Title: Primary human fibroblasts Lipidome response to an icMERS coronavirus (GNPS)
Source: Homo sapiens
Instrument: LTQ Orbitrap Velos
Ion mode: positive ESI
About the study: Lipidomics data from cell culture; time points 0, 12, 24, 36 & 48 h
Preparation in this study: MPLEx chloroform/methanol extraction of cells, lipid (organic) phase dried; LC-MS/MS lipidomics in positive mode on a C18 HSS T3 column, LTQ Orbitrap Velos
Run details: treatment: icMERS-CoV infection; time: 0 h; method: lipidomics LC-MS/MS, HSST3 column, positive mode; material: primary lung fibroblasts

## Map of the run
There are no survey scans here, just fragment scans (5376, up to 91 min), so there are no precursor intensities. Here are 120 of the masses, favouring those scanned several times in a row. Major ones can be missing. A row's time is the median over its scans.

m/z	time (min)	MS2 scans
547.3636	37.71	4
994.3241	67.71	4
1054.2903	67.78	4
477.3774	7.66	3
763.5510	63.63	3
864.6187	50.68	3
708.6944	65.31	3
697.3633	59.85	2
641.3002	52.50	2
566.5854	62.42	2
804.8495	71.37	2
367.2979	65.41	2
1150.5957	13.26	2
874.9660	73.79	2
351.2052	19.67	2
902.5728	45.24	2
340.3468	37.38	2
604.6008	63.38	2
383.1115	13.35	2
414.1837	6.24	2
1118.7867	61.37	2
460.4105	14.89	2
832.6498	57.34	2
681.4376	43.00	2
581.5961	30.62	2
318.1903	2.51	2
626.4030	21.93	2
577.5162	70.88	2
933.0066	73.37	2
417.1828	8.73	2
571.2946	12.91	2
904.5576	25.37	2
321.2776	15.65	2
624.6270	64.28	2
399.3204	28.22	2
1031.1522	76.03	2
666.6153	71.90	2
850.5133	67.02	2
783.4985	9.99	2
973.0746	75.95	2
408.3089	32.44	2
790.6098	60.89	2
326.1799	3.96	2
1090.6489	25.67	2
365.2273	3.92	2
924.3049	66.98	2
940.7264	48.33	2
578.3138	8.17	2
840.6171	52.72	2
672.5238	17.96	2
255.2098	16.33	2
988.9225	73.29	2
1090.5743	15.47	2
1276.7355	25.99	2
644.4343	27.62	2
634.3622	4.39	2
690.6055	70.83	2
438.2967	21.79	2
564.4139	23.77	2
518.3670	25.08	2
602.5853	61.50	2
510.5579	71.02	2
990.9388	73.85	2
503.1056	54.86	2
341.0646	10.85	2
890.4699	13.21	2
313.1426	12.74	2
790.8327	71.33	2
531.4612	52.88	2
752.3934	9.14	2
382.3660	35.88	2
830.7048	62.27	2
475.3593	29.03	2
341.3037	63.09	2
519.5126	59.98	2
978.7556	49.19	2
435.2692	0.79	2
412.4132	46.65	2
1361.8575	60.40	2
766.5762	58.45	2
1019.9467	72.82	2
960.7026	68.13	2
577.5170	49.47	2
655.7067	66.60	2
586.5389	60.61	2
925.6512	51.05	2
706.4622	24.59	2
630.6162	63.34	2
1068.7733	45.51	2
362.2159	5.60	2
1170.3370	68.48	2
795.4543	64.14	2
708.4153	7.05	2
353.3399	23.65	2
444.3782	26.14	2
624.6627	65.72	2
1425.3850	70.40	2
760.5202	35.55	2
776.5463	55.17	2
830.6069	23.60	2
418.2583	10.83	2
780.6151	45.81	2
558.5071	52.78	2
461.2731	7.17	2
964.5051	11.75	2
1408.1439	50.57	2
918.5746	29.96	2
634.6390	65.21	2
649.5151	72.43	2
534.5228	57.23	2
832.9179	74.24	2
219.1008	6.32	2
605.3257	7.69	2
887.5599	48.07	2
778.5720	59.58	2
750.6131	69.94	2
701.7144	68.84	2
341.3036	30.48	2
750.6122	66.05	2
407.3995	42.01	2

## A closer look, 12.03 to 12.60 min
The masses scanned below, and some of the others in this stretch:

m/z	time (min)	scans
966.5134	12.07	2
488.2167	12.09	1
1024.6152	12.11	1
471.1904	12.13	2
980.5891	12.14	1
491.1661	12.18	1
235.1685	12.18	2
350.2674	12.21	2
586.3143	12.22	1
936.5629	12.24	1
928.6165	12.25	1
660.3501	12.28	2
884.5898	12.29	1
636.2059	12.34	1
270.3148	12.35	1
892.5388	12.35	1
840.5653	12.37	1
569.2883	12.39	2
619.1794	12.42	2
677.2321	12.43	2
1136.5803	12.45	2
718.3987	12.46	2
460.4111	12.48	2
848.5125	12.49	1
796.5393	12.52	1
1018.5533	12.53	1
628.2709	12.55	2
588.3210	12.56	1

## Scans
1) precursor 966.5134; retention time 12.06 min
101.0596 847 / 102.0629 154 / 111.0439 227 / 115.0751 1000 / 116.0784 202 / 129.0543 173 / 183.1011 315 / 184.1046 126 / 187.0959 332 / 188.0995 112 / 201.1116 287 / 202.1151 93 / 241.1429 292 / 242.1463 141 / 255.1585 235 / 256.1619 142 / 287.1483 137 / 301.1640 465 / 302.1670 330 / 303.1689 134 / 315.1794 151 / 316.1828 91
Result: By mass alone: 129.0543 C6H9O3+, 115.0751 C6H11O2+, 111.0439 C6H7O2+, 101.0596 C5H9O2+.

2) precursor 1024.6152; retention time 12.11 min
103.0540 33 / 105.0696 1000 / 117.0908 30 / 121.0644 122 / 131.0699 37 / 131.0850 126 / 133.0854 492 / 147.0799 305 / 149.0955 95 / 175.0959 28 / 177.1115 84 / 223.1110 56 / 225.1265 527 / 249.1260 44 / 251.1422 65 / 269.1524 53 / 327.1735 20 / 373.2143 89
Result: By mass alone: 149.0955 C10H13O+, 133.0854 C6H13O3+, 131.0850 C10H11+, 121.0644 C8H9O+, 105.0696 C8H9+. Often a marker: 133.0854 (polyethylene glycol unit); isomers are possible.

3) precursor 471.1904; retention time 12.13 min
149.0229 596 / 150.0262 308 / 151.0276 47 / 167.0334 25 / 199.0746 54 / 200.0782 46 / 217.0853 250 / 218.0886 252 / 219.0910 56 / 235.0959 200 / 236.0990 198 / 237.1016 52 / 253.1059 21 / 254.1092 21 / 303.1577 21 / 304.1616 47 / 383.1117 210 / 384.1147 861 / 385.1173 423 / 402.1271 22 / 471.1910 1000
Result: Tentative formulas, best first: C25H28FN2O6+, score 0.23.

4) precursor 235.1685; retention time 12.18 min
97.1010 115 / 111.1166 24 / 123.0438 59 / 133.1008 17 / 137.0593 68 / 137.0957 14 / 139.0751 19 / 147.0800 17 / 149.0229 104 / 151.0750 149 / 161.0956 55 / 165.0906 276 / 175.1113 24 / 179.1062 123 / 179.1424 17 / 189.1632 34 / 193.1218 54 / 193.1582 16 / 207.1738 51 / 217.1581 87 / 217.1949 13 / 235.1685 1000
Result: Ion formula C15H23O2+; adduct and structure open.
Annotated peaks:
97.1010 C7H13+
111.1166 C8H15+
123.0438 C7H7O2+
133.1008 C10H13+
137.0593 C8H9O2+ (C7H14 lost)
137.0957 C9H13O+ (C6H10O lost)
139.0751 C8H11O2+ (C7H12 lost)
147.0800 C10H11O+ (C5H12O lost)
151.0750 C9H11O2+ (C6H12 lost)
161.0956 C11H13O+ (C4H10O lost)
165.0906 C10H13O2+ (C5H10 lost)
175.1113 C12H15O+ (C3H8O lost)
179.1062 C11H15O2+ (C4H8 lost)
179.1424 C12H19O+ (C3H4O lost)
189.1632 C14H21+ (CH2O2 lost)
193.1218 C12H17O2+ (C3H6 lost)
193.1582 C13H21O+ (C2H2O lost)
207.1738 C14H23O+ (CO lost)
217.1581 C15H21O+ (H2O lost)
235.1685 precursor

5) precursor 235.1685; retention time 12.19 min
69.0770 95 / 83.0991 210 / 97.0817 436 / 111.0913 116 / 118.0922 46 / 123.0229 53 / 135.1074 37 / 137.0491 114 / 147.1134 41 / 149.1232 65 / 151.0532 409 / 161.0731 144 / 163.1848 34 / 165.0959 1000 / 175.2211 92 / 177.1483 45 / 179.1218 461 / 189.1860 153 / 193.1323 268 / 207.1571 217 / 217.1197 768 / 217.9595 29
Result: Ion formula C15H23O2+; adduct and structure open. A better scan would help confirm this. Much of the strong signal is not assigned to this ion.

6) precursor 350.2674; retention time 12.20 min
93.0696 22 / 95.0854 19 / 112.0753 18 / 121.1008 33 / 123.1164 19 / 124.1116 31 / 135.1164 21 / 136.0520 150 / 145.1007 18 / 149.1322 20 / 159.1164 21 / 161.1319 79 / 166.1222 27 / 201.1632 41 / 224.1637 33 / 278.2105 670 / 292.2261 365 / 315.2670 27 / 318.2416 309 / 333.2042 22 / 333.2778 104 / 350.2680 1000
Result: Ion formula C21H36NO3+; adduct and structure open.
Annotated peaks:
121.1008 C9H13+
124.1116 C8H14N+
136.0520 C8H8O2+•
161.1319 C12H17+
166.1222 C10H16NO+
201.1632 C15H21+
224.1637 C13H22NO2+
278.2105 C17H28NO2+ (C4H8O lost)
292.2261 C18H30NO2+ (C3H6O lost)
318.2416 C20H32NO2+ (CH4O lost)
350.2680 precursor
Structure candidates for C21H35NO3 [M+H]+, most likely first:
COC1CC2(C)C3CCC4(C)C(=NO)CCC4C3CCC2(C)CC1O, p=7%
COC1CCC23CCC(C)C(C)(C(O)CC(C)(CC=N)C(=O)C2C)C13, p=4%
not listed, p=89%

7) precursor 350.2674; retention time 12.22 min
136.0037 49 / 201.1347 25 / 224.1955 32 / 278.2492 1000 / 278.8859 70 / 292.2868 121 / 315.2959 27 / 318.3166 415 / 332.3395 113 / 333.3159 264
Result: Ion formula probably C21H36NO3+.

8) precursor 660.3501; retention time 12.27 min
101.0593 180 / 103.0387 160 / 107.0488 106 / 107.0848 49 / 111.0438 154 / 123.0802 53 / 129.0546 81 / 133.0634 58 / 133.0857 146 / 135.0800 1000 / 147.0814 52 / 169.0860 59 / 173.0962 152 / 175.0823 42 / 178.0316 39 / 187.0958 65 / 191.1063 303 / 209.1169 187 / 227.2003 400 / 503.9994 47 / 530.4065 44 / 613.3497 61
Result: Ion formula probably C39H50NO8+.
Annotated peaks:
101.0593 C5H9O2+
103.0387 C4H7O3+
107.0488 C7H7O+
107.0848 C8H11+
111.0438 C6H7O2+
123.0802 C8H11O+
129.0546 C6H9O3+
135.0800 C9H11O+
169.0860 C9H13O3+
173.0962 C12H13O+
187.0958 C9H15O4+
191.1063 C12H15O2+
209.1169 C12H17O3+
227.2003 C14H27O2+

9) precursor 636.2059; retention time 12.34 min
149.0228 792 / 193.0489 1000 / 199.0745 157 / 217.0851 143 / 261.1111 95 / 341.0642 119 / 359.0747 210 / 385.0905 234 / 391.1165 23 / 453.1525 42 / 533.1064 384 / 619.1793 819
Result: C33H34NO12+; most likely C33H30O12 as [M+NH4]+. No structure assigned.
Annotated peaks:
149.0228 C8H5O3+
193.0489 C10H9O4+
199.0745 C13H11O2+
217.0851 C13H13O3+
261.1111 C15H17O4+
341.0642 C18H13O7+
359.0747 C18H15O8+
385.0905 C20H17O8+
453.1525 C25H25O8+
533.1064 C28H21O11+
619.1793 C33H31O12+ (NH3 lost)

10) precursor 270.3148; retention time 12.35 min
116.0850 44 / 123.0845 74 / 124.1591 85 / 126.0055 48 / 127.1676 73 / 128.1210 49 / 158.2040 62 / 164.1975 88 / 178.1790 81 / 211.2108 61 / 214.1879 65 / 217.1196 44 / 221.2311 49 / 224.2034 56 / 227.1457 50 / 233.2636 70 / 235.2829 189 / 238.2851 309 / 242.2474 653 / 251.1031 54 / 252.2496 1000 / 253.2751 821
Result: Ion formula probably C18H40N+. Much of the strong signal is not assigned to this ion.

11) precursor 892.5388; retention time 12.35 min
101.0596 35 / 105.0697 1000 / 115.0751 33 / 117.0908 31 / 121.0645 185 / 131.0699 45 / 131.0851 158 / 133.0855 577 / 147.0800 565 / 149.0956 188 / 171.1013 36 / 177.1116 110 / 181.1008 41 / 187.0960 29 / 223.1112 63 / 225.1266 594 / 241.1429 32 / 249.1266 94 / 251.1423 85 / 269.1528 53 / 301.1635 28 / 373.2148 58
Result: Ion formula probably C48H78NO14+.
Annotated peaks:
105.0697 C8H9+
121.0645 C8H9O+
131.0699 C6H11O3+
131.0851 C10H11+
147.0800 C10H11O+
149.0956 C10H13O+
181.1008 C14H13+
223.1112 C16H15O+
225.1266 C16H17O+
249.1266 C18H17O+
251.1423 C18H19O+
269.1528 C18H21O2+
373.2148 C26H29O2+
Structure candidates for C48H74O14 [M+NH4]+, most likely first:
CC(c1ccccc1)c1ccc(OCCOCCOCCOCCOCCOCCOCCOCCOCCOCCOCCOCCOCCO)c(C(C)c2ccccc2)c1, p=12%
not listed, p=88%

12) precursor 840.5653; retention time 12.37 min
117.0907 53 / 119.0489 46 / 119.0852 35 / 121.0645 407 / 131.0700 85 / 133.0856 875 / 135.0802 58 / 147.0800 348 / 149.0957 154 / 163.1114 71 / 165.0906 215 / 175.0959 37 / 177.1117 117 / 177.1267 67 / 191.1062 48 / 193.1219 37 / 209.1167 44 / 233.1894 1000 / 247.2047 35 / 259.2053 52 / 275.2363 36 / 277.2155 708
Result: [M+NH4]+ of C42H78O15; a weak lead is Triton X-100.14, CC(C)(C)CC(C)(C)c1ccc(OCCOCCOCCOCCOCCOCCOCCOCCOCCOCCOCCOCCOCCOCCO)cc1 or something close to it.
Annotated peaks:
117.0907 C6H13O2+
119.0489 C8H7O+
121.0645 C8H9O+
131.0700 C6H11O3+
133.0856 C6H13O3+
135.0802 C9H11O+
147.0800 C10H11O+
149.0957 C10H13O+
163.1114 C11H15O+
165.0906 C10H13O2+
177.1117 C8H17O4+
177.1267 C12H17O+
191.1062 C12H15O2+
209.1167 C12H17O3+
233.1894 C16H25O+
259.2053 C18H27O+
277.2155 C18H29O2+
Structure candidates for C42H78O15 [M+NH4]+, most likely first:
Triton X-100.14, CC(C)(C)CC(C)(C)c1ccc(OCCOCCOCCOCCOCCOCCOCCOCCOCCOCCOCCOCCOCCOCCO)cc1, p=35%
CCCCCCCCc1ccc(OCCOCCOCCOCCOCCOCCOCCOCCOCCOCCOCCOCCOCCOCCO)cc1, p=15%
not listed, p=50%

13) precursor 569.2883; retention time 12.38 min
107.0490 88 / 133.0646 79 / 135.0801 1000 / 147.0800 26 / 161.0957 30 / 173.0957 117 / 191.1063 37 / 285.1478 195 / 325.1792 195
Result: [M+H]+ of C36H40O6; a weak lead is CC(C)(c1ccc(O)cc1)c1ccc(OCC(O)COc2ccc(C(C)(C)c3ccc(OCC4CO4)cc3)cc2)cc1 or something close to it. Likely class: Benzene and substituted derivatives.
Annotated peaks:
107.0490 C7H7O+
133.0646 C9H9O+
135.0801 C9H11O+
173.0957 C12H13O+
285.1478 C18H21O3+
325.1792 C21H25O3+

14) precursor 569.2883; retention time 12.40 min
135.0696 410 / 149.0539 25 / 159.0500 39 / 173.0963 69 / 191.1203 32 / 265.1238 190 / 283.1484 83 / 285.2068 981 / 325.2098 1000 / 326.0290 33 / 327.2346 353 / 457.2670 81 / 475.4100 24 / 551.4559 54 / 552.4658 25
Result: Ion formula probably C36H41O6+. A better scan would help confirm this.

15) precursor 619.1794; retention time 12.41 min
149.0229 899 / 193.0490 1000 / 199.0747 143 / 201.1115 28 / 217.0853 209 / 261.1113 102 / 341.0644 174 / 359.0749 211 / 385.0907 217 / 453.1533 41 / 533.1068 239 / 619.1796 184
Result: Comes out with scan 9, and the two masses fit one molecule, C33H30O12, as [M+NH4]+ there and [M+H]+ here. So this ion is probably C33H31O12+.
Annotated peaks:
149.0229 C8H5O3+
193.0490 C10H9O4+
199.0747 C13H11O2+
217.0853 C13H13O3+
261.1113 C15H17O4+
341.0644 C18H13O7+
359.0749 C18H15O8+
385.0907 C20H17O8+
453.1533 C25H25O8+
533.1068 C28H21O11+ (C5H10O lost)
619.1796 precursor

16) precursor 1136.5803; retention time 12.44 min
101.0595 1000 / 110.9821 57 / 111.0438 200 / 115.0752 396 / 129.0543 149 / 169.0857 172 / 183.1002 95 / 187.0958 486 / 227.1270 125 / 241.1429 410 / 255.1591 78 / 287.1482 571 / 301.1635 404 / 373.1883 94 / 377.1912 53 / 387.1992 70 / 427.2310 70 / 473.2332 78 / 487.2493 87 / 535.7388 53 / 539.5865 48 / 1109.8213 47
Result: By mass alone: 129.0543 C6H9O3+, 115.0752 C6H11O2+, 111.0438 C6H7O2+, 101.0595 C5H9O2+.

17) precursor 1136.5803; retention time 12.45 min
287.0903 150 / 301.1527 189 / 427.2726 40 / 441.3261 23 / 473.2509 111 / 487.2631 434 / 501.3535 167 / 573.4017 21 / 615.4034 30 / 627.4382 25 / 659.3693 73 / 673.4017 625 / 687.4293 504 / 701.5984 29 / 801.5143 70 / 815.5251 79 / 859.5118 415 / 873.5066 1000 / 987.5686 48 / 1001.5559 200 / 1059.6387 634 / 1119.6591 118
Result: Ion formula probably C54H90NO24+.
Annotated peaks:
287.0903 C16H15O5+
473.2509 C27H37O7+
487.2631 C35H35O2+
687.4293 C36H63O12+
801.5143 C46H73O11+
815.5251 C47H75O11+

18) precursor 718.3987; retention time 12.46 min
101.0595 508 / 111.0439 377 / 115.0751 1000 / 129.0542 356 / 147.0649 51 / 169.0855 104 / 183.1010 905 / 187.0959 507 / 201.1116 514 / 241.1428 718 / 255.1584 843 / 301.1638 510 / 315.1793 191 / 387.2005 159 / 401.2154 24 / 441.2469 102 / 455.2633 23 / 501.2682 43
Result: Ion formula probably C35H60NO14+.
Annotated peaks:
101.0595 C5H9O2+
111.0439 C6H7O2+
115.0751 C6H11O2+
129.0542 C6H9O3+
147.0649 C6H11O4+
169.0855 C9H13O3+
183.1010 C10H15O3+
187.0959 C9H15O4+
201.1116 C10H17O4+
241.1428 C13H21O4+
255.1584 C14H23O4+
301.1638 C15H25O6+
315.1793 C16H27O6+
387.2005 C19H31O8+
441.2469 C23H37O8+
501.2682 C25H41O10+
Structure candidates for C35H56O14 [M+NH4]+, most likely first:
O=C1CCCCOC(=O)CCCCC(=O)OCCCCOC(=O)CCCCC(=O)OCCCCOC(=O)CCCCC(=O)OCCCCO1 (in silico), p=9%
CCC1CC(=O)OC(CC)CC(=O)OC(CC)CC(=O)OC(CC)CC(=O)OC(CC)CC(=O)OC(CC)CC(=O)OC(CC)CC(=O)O1, p=5%
not listed, p=86%

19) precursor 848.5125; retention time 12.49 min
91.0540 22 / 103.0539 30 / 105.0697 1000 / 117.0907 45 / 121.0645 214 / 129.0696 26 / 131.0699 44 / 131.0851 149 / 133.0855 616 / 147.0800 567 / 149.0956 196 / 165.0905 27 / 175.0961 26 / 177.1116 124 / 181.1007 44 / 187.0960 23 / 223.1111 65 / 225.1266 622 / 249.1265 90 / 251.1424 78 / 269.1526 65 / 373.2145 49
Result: Ion formula probably C46H74NO13+.
Annotated peaks:
105.0697 C8H9+
117.0907 C6H13O2+
121.0645 C8H9O+
131.0699 C6H11O3+
131.0851 C10H11+
147.0800 C10H11O+
149.0956 C10H13O+
181.1007 C14H13+
223.1111 C16H15O+
225.1266 C16H17O+
249.1265 C18H17O+
251.1424 C18H19O+
269.1526 C18H21O2+
373.2145 C26H29O2+

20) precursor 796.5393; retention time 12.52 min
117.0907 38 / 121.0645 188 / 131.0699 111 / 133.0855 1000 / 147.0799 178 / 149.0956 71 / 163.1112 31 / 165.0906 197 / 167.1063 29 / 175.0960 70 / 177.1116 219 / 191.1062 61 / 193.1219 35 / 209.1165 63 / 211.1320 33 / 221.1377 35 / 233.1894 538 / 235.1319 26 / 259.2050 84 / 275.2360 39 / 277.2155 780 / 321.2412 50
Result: [M+NH4]+ of C40H74O14; a weak lead is Triton X-100.13, CC(C)(C)CC(C)(C)c1ccc(OCCOCCOCCOCCOCCOCCOCCOCCOCCOCCOCCOCCOCCO)cc1 or something close to it.
Annotated peaks:
121.0645 C8H9O+
131.0699 C6H11O3+
133.0855 C6H13O3+
147.0799 C10H11O+
149.0956 C10H13O+
165.0906 C10H13O2+
175.0960 C8H15O4+
177.1116 C8H17O4+
191.1062 C12H15O2+
209.1165 C12H17O3+
233.1894 C16H25O+
259.2050 C18H27O+
277.2155 C18H29O2+
321.2412 C20H33O3+
Structure candidates for C40H74O14 [M+NH4]+, most likely first:
Triton X-100.13, CC(C)(C)CC(C)(C)c1ccc(OCCOCCOCCOCCOCCOCCOCCOCCOCCOCCOCCOCCOCCO)cc1, p=36%
CCCCCCCCc1ccc(OCCOCCOCCOCCOCCOCCOCCOCCOCCOCCOCCOCCOCCO)cc1, p=13%
not listed, p=51%

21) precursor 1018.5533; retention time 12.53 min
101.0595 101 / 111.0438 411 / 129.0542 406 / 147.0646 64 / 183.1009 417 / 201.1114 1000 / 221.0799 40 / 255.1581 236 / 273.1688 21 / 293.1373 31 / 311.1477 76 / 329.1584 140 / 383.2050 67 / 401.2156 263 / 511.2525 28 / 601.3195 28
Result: C50H84NO20+; most likely C50H80O20 as [M+NH4]+. No structure assigned.
Annotated peaks:
101.0595 C5H9O2+
111.0438 C6H7O2+
129.0542 C6H9O3+
147.0646 C6H11O4+
183.1009 C10H15O3+
201.1114 C10H17O4+
221.0799 C12H13O4+
255.1581 C14H23O4+
311.1477 C16H23O6+
329.1584 C16H25O7+
383.2050 C20H31O7+
401.2156 C20H33O8+
Structure candidates for C50H80O20 [M+NH4]+, most likely first:
O=C1CCCCC(=O)OCCCCOC(=O)CCCCC(=O)OCCCCOC(=O)CCCCC(=O)OCCCCOC(=O)CCCCC(=O)OCCCCOC(=O)CCCCC(=O)OCCCCO1, p=20%
not listed, p=80%

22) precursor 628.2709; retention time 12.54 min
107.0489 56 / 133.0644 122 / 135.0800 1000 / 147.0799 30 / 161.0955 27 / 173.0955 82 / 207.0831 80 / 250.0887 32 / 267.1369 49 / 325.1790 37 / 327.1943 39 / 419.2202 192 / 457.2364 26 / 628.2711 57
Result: By mass alone: 135.0800 C9H11O+, 107.0489 C7H7O+.

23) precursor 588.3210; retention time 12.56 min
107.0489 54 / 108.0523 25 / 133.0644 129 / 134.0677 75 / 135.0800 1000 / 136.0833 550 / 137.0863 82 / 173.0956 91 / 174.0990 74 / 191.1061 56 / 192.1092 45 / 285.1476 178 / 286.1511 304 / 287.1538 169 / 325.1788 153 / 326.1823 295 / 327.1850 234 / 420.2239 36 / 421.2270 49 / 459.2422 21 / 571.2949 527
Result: Ion formula probably C36H44NO6+. What was isolated is the M+2 isotope of that ion.

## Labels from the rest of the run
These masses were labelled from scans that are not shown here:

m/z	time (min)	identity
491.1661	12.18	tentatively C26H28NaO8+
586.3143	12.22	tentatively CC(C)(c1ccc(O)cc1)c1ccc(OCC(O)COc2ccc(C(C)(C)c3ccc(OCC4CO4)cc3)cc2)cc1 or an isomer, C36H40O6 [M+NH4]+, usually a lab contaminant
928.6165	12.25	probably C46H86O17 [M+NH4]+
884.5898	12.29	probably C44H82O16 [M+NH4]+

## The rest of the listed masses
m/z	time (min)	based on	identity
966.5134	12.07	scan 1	unknown
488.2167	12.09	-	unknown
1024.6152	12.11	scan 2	unknown
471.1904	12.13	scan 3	unknown
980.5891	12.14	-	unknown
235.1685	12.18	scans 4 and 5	C15H23O2+
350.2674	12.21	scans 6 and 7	C21H36NO3+
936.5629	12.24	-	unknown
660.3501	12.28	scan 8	tentatively C39H50NO8+
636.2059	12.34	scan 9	probably C33H30O12 [M+NH4]+
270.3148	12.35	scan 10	tentatively C18H40N+ (the spectrum may be mixed)
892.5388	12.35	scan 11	tentatively C48H78NO14+
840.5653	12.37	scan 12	tentatively Triton X-100.14 or an isomer, C42H78O15 [M+NH4]+, usually a lab contaminant
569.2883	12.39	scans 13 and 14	tentatively CC(C)(c1ccc(O)cc1)c1ccc(OCC(O)COc2ccc(C(C)(C)c3ccc(OCC4CO4)cc3)cc2)cc1 or an isomer, C36H40O6 [M+H]+, usually a lab contaminant
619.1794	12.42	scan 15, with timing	probably [M+H]+ of the molecule that gives 636.2059 (C33H30O12)
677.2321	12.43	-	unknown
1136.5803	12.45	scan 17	tentatively C54H90NO24+
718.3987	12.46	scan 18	tentatively C35H60NO14+
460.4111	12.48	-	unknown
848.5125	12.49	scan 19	tentatively C46H74NO13+
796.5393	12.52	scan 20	tentatively Triton X-100.13 or an isomer, C40H74O14 [M+NH4]+, usually a lab contaminant
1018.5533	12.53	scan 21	probably C50H80O20 [M+NH4]+
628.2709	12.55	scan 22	unknown
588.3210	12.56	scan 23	perhaps an isotope peak of C36H44NO6+

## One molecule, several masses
- At 12.34 min, 2 masses probably come from one molecule, C33H30O12: 636.2059 [M+NH4]+ and 619.1794 [M+H]+.